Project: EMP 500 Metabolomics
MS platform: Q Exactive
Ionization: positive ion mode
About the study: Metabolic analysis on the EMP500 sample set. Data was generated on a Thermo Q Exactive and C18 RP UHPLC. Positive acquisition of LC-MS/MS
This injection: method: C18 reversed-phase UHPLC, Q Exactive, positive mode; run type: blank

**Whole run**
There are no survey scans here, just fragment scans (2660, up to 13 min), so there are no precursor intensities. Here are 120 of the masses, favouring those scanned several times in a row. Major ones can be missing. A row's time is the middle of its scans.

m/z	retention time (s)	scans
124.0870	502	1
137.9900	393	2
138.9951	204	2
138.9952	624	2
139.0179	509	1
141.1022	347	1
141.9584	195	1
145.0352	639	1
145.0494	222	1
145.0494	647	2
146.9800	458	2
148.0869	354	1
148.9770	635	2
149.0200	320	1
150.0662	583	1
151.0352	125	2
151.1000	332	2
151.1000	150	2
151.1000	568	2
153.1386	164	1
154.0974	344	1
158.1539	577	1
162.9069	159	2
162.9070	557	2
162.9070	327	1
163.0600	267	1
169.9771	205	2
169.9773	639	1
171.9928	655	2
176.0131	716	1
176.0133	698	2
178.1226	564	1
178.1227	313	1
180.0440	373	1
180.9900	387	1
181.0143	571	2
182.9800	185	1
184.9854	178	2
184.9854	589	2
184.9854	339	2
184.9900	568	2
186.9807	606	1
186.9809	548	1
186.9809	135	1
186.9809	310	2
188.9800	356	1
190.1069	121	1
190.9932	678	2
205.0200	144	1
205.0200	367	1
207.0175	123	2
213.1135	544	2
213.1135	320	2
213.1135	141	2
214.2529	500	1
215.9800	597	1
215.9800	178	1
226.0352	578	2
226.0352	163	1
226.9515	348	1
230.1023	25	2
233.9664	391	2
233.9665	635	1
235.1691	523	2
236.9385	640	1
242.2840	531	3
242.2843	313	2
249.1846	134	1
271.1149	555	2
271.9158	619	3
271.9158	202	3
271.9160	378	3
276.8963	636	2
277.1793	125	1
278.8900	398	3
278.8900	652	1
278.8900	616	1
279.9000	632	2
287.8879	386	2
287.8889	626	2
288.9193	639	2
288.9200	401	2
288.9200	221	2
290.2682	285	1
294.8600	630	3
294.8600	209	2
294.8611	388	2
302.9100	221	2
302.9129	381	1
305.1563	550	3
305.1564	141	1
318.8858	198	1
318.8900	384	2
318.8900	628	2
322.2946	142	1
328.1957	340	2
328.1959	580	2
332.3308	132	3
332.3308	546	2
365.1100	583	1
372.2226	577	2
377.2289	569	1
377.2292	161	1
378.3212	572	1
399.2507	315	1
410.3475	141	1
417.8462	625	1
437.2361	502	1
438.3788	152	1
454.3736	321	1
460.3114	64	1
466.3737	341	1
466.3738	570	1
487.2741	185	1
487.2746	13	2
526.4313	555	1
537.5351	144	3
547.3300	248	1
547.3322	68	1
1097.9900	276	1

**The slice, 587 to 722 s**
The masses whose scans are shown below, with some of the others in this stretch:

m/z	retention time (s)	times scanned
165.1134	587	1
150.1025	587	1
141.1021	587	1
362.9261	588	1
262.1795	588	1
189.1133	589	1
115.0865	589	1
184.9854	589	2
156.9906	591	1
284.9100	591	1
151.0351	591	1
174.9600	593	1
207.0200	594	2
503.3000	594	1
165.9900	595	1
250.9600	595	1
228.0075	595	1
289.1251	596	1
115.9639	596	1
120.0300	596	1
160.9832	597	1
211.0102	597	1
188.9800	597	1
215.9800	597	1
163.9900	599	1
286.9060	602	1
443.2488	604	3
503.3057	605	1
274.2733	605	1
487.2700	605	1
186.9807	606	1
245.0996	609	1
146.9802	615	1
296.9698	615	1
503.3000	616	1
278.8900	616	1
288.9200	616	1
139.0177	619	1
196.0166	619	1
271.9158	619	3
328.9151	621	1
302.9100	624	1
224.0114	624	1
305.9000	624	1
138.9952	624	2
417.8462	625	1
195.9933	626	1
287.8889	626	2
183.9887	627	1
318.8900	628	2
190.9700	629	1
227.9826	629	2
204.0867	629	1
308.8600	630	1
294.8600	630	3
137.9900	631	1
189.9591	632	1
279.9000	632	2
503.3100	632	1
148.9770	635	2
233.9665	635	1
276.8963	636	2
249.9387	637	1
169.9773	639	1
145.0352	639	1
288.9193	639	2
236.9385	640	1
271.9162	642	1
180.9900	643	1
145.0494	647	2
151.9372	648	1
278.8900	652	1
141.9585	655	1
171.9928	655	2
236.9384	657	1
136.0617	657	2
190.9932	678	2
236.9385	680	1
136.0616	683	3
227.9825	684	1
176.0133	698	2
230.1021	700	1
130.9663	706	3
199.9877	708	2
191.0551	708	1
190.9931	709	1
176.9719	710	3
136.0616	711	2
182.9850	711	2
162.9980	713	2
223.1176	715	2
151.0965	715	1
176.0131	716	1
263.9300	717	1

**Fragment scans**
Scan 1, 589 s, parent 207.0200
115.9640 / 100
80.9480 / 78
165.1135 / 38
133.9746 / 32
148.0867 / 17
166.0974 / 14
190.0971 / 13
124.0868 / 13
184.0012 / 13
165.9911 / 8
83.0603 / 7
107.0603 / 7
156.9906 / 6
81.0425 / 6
No confident formula. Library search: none.

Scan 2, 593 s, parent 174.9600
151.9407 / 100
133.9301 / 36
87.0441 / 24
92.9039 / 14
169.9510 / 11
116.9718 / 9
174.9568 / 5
Likely inorganic or metal-containing ion. Estimated probability 0.80.

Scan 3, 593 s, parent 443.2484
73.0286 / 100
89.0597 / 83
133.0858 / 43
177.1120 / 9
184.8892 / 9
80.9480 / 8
Ion C19H39O11+, likely [M+H]+ of C19H38O11; structure open. Estimated probability 0.76.
Peaks:
177.1120: C8H17O4+
89.0597: C4H9O2+
73.0286: C3H5O2+
Chance of each structure for C19H38O11 [M+H]+:
0.17 O=COCCOCCOCCOCCOCCOCCOCCOCCOCCO (in silico)
0.05 O=C(O)CCOCCOCCOCCOCCOCCOCCOCCOCCO
0.78 something else

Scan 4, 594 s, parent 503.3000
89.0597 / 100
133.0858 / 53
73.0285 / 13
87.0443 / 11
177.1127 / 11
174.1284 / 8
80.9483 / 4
Fragments with one fitting formula: 174.1284 C12H16N+, 89.0597 C4H9O2+, 87.0443 C4H7O2+, 73.0285 C3H5O2+. Ranked ion formulas (unconfirmed): C29H43O7+ 0.43. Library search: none.

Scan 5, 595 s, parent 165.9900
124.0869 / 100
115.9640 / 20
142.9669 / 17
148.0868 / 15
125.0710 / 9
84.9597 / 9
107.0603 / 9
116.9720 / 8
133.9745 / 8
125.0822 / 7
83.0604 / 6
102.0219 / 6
No confident formula. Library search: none.

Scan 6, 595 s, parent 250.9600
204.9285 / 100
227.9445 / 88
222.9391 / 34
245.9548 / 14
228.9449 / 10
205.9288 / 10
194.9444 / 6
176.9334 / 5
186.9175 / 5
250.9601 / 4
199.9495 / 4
Likely inorganic or metal-containing ion. Estimated probability 0.80.

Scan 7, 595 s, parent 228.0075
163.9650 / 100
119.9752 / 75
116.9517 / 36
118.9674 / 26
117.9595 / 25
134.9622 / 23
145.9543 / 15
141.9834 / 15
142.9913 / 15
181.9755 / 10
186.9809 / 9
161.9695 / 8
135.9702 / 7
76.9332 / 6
Likely inorganic or metal-containing ion. Estimated probability 0.80.

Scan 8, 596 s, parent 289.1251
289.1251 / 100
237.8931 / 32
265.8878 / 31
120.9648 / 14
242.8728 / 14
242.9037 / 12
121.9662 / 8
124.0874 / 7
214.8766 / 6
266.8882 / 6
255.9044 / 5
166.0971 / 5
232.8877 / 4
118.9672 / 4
Ion formula probably C11H22NaO7+. Another ion of the same compound would help confirm this. Some main peaks are unassigned, so the spectrum may be mixed.

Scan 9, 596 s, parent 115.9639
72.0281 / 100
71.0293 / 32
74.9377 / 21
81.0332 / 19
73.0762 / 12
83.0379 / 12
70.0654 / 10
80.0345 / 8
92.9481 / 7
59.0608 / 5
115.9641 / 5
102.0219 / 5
Probably not a sample metabolite as such: nickel adduct ion, NiC2H4NO+. A better scan would help confirm this. Estimated probability 0.76.

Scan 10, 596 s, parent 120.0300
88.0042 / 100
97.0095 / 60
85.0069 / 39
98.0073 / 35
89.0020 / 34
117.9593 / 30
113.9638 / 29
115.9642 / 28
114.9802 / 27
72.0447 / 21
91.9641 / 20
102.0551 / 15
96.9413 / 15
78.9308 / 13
Losses from the precursor: CH4O to 88.0042. Fragments with one fitting formula: 72.0447 C3H6NO+. No confident formula. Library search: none.

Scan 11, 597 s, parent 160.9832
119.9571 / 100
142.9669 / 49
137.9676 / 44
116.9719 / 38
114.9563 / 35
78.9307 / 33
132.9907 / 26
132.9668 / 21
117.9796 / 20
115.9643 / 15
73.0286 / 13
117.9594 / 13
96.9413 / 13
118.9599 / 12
Likely inorganic or metal-containing ion. Estimated probability 0.80.

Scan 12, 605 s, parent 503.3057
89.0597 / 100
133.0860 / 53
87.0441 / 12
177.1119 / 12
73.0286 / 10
[M+H]+ of C22H46O12; probably undecaethylene glycol, OCCOCCOCCOCCOCCOCCOCCOCCOCCOCCOCCO or a near isomer. Estimated probability 0.83. Likely class: Organooxygen compounds.
Peaks:
177.1119: C8H17O4+
89.0597: C4H9O2+
87.0441: C4H7O2+
73.0286: C3H5O2+
Chance of each structure for C22H46O12 [M+H]+:
0.43 undecaethylene glycol, OCCOCCOCCOCCOCCOCCOCCOCCOCCOCCOCCO
0.57 something else

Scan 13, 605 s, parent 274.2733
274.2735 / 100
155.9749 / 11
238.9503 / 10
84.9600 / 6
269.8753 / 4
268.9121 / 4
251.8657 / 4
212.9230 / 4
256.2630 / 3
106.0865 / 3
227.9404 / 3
Ion formula probably C16H36NO2+.

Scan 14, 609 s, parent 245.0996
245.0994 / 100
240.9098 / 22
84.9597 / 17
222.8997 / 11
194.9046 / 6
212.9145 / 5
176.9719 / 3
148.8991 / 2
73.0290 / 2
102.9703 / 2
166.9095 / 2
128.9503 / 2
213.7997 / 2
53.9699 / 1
Likely inorganic or metal-containing ion. Estimated probability 0.80.

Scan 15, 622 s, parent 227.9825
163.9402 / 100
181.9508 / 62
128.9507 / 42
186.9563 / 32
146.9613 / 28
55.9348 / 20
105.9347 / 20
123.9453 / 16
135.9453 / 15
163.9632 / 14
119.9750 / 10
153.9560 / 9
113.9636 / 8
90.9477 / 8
Likely inorganic or metal-containing ion. Estimated probability 0.80.

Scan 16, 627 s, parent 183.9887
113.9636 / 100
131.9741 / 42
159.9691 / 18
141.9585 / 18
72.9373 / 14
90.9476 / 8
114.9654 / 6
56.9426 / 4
Likely inorganic or metal-containing ion. Estimated probability 0.80.

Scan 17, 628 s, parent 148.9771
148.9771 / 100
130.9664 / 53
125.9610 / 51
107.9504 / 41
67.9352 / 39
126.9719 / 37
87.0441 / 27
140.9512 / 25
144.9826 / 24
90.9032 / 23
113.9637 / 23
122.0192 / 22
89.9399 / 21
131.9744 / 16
Likely inorganic or metal-containing ion. Estimated probability 0.80.

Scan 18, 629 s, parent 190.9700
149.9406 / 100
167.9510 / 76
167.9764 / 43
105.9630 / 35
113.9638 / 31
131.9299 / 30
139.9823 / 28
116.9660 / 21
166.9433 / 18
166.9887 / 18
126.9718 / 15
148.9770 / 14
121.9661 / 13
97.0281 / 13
Likely inorganic or metal-containing ion. Estimated probability 0.80.

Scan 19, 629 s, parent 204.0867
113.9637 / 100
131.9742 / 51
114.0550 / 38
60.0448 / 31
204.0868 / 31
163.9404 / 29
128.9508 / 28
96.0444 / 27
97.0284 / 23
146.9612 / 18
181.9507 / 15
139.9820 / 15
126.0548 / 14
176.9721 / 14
Ion formula probably C8H14NO5+. Some main peaks are unassigned, so the spectrum may be mixed.

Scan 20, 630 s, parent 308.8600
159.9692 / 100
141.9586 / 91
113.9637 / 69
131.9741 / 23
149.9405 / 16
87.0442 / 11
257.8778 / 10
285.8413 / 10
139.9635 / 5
Likely inorganic or metal-containing ion. Estimated probability 0.80.

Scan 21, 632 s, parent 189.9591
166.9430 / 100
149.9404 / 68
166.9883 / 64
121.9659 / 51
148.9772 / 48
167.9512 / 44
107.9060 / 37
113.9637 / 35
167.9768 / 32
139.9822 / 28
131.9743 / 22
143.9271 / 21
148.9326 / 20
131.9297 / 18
Likely inorganic or metal-containing ion. Estimated probability 0.80.

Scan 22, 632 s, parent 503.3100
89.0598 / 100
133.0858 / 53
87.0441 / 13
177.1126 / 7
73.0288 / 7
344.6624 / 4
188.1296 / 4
Fragments with one fitting formula: 89.0598 C4H9O2+, 87.0441 C4H7O2+, 73.0288 C3H5O2+. Ranked ion formulas (unconfirmed): C28H43N2O6+ 0.14. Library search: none.

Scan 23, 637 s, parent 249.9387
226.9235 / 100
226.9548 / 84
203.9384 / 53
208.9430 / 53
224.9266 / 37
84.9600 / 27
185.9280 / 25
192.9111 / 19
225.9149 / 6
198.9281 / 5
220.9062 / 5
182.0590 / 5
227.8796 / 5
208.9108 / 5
Likely inorganic or metal-containing ion. Estimated probability 0.80.

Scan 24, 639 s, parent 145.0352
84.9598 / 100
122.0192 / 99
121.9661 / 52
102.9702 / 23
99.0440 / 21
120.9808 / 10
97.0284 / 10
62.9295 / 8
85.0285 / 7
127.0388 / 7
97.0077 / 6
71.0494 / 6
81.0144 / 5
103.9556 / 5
Fragments with one fitting formula: 85.0285 C4H5O2+. No confident formula. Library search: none.

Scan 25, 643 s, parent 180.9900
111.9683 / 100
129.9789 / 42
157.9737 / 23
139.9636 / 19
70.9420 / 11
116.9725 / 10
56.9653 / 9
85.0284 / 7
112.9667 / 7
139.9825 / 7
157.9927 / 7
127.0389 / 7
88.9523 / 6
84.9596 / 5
Likely inorganic or metal-containing ion. Estimated probability 0.80.

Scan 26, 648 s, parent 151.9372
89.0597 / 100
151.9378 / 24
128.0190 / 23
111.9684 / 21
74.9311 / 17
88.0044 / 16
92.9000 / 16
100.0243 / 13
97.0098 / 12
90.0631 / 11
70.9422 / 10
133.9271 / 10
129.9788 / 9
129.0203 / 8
Losses from the precursor: H2O to 133.9271. No confident formula. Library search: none.

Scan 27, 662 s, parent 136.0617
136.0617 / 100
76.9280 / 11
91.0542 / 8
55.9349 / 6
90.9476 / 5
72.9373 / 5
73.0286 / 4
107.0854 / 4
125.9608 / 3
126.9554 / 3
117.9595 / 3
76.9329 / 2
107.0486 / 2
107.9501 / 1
Ion formula probably C5H6N5+. The call may need more than this one scan.

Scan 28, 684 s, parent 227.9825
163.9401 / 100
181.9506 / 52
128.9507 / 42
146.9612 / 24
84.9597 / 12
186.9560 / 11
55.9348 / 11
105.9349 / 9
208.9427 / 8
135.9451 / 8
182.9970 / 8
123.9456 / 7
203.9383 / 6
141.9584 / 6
Likely inorganic or metal-containing ion. Estimated probability 0.80.

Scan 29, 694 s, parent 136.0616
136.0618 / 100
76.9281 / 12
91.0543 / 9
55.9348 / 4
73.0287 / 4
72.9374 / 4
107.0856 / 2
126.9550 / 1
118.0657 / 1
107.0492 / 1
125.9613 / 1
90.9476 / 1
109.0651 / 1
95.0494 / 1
Ion formula probably C5H6N5+. The call may need more than this one scan.

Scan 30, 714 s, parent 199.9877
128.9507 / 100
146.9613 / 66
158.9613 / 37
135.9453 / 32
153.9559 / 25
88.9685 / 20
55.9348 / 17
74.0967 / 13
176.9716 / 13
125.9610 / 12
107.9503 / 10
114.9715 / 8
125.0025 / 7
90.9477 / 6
Likely inorganic or metal-containing ion. Estimated probability 0.80.

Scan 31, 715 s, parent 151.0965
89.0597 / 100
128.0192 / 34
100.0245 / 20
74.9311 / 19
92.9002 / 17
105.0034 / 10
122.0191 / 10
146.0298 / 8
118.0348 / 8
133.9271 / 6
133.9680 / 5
Tentatively Triethylene glycol, OCCOCCOCCO or a related isomer (C6H14O4, [M+H]+).

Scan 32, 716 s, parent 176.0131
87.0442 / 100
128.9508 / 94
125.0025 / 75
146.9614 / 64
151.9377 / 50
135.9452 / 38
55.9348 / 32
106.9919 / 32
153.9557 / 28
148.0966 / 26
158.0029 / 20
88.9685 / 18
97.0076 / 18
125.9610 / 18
Likely inorganic or metal-containing ion. Estimated probability 0.80.

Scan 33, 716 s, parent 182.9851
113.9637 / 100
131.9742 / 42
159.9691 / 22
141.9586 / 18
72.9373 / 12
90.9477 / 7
Likely inorganic or metal-containing ion. Estimated probability 0.80.

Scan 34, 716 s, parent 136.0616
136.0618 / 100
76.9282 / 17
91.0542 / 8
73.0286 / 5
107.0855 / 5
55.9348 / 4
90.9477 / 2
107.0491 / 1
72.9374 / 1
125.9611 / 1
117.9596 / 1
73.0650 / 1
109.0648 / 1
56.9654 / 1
Ion formula probably C5H6N5+. The call may need more than this one scan.

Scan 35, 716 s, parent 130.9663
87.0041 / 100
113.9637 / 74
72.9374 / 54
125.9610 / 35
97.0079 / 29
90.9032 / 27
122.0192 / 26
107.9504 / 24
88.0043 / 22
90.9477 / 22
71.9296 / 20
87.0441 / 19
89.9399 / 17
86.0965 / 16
Probably not a sample metabolite as such: iron adduct ion, FeC2H5NO2+. Estimated probability 0.97.

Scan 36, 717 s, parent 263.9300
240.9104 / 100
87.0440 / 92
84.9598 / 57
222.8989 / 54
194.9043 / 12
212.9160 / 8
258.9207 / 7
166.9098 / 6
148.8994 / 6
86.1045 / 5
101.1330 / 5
Likely inorganic or metal-containing ion. Estimated probability 0.80.

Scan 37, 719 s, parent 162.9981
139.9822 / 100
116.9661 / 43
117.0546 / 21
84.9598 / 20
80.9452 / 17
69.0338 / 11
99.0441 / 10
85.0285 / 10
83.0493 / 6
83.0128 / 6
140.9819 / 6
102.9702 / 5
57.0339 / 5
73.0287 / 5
Likely inorganic or metal-containing ion. A better scan would help confirm this. Estimated probability 0.78.

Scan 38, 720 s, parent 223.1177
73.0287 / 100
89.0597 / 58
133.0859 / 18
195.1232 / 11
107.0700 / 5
Tentatively 2-[2-[2-(2-hydroxyethoxy)ethoxy]ethoxy]ethyl formate, O=COCCOCCOCCOCCO or a related isomer (C9H18O6, [M+H]+). Estimated probability 0.52. Likely class: Carboxylic acids and derivatives.
Peaks:
195.1232: C8H19O5+ (CO lost)
107.0700: C4H11O3+
89.0597: C4H9O2+
73.0287: C3H5O2+
Chance of each structure for C9H18O6 [M+H]+:
0.45 2-[2-[2-(2-hydroxyethoxy)ethoxy]ethoxy]ethyl formate, O=COCCOCCOCCOCCO
0.55 something else

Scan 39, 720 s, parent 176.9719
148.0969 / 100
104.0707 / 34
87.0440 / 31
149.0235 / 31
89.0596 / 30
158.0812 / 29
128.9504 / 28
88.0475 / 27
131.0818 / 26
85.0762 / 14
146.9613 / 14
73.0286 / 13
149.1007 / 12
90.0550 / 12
Likely inorganic or metal-containing ion. A better scan would help confirm this. Estimated probability 0.77.

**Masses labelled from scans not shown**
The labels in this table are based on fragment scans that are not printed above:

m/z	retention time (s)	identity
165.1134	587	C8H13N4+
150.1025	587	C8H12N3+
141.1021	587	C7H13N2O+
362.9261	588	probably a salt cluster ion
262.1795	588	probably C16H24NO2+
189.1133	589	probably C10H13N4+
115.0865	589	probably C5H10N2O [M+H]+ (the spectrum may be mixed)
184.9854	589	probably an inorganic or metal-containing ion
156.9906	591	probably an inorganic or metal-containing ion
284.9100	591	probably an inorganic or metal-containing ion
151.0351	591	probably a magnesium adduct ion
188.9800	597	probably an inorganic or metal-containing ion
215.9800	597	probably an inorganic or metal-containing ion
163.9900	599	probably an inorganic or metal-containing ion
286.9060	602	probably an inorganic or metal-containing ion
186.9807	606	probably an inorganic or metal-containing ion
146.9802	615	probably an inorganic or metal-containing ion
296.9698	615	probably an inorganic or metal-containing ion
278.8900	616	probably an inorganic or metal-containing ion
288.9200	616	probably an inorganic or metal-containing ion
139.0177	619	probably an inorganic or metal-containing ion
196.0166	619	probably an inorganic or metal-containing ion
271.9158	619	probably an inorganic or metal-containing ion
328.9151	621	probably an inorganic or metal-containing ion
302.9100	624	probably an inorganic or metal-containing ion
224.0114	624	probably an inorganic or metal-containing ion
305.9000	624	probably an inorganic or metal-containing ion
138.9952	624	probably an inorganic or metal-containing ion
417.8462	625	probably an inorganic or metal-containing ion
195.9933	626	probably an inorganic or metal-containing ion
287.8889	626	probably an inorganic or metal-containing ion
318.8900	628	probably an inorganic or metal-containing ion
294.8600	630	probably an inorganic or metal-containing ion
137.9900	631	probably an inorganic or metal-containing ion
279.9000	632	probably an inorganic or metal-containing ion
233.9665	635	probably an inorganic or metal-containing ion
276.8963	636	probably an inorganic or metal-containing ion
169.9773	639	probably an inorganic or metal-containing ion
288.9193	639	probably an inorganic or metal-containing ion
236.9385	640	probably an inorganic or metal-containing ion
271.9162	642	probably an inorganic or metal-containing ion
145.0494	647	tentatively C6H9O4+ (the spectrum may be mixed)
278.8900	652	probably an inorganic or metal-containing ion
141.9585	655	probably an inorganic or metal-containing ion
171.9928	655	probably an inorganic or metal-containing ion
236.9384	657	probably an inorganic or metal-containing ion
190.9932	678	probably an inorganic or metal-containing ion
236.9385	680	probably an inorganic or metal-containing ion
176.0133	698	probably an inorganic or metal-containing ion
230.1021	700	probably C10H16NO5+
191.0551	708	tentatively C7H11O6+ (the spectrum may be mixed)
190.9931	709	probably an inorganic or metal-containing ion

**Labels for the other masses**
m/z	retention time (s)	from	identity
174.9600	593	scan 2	probably an inorganic or metal-containing ion
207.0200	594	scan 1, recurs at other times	unknown (perhaps background, or a peak's tail)
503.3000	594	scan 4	unknown
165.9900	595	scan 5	unknown
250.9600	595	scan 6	probably an inorganic or metal-containing ion
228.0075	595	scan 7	probably an inorganic or metal-containing ion
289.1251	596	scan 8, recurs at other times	tentatively C11H22NaO7+ (the spectrum may be mixed) (perhaps background, or a peak's tail)
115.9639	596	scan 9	probably a nickel adduct ion
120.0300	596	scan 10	unknown
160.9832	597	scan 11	probably an inorganic or metal-containing ion
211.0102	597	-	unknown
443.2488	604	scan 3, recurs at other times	probably C19H38O11 [M+H]+ (perhaps background, or a peak's tail)
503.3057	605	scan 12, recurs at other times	likely undecaethylene glycol or an isomer, C22H46O12 [M+H]+, usually a lab contaminant (perhaps background, or a peak's tail)
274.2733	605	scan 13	tentatively C16H36NO2+
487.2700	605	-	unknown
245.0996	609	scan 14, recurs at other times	probably an inorganic or metal-containing ion (perhaps background, or a peak's tail)
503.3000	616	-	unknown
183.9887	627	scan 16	probably an inorganic or metal-containing ion
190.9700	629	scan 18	probably an inorganic or metal-containing ion
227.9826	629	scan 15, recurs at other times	probably an inorganic or metal-containing ion (perhaps background, or a peak's tail)
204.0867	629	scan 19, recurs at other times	tentatively C8H14NO5+ (the spectrum may be mixed) (perhaps background, or a peak's tail)
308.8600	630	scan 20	probably an inorganic or metal-containing ion
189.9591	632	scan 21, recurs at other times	probably an inorganic or metal-containing ion (perhaps background, or a peak's tail)
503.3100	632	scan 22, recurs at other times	unknown (perhaps background, or a peak's tail)
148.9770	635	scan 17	probably an inorganic or metal-containing ion
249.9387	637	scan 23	probably an inorganic or metal-containing ion
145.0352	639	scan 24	unknown
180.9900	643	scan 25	probably an inorganic or metal-containing ion
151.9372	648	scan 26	unknown
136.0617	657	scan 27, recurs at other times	tentatively C5H6N5+ (perhaps background, or a peak's tail)
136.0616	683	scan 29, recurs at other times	tentatively C5H6N5+ (perhaps background, or a peak's tail)
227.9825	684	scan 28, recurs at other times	probably an inorganic or metal-containing ion (perhaps background, or a peak's tail)
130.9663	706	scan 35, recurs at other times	probably an iron adduct ion (perhaps background, or a peak's tail)
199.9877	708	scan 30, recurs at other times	probably an inorganic or metal-containing ion (perhaps background, or a peak's tail)
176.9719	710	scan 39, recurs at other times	probably an inorganic or metal-containing ion (perhaps background, or a peak's tail)
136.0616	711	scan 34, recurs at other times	tentatively C5H6N5+ (perhaps background, or a peak's tail)
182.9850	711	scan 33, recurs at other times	probably an inorganic or metal-containing ion (perhaps background, or a peak's tail)
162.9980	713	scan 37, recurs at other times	probably an inorganic or metal-containing ion (perhaps background, or a peak's tail)
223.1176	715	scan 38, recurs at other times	tentatively 2-[2-[2-(2-hydroxyethoxy)ethoxy]ethoxy]ethyl formate or an isomer, C9H18O6 [M+H]+, usually a lab contaminant (perhaps background, or a peak's tail)
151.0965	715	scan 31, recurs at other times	tentatively Triethylene glycol or an isomer, C6H14O4 [M+H]+, usually a lab contaminant (perhaps background, or a peak's tail)
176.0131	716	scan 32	probably an inorganic or metal-containing ion
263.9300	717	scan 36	probably an inorganic or metal-containing ion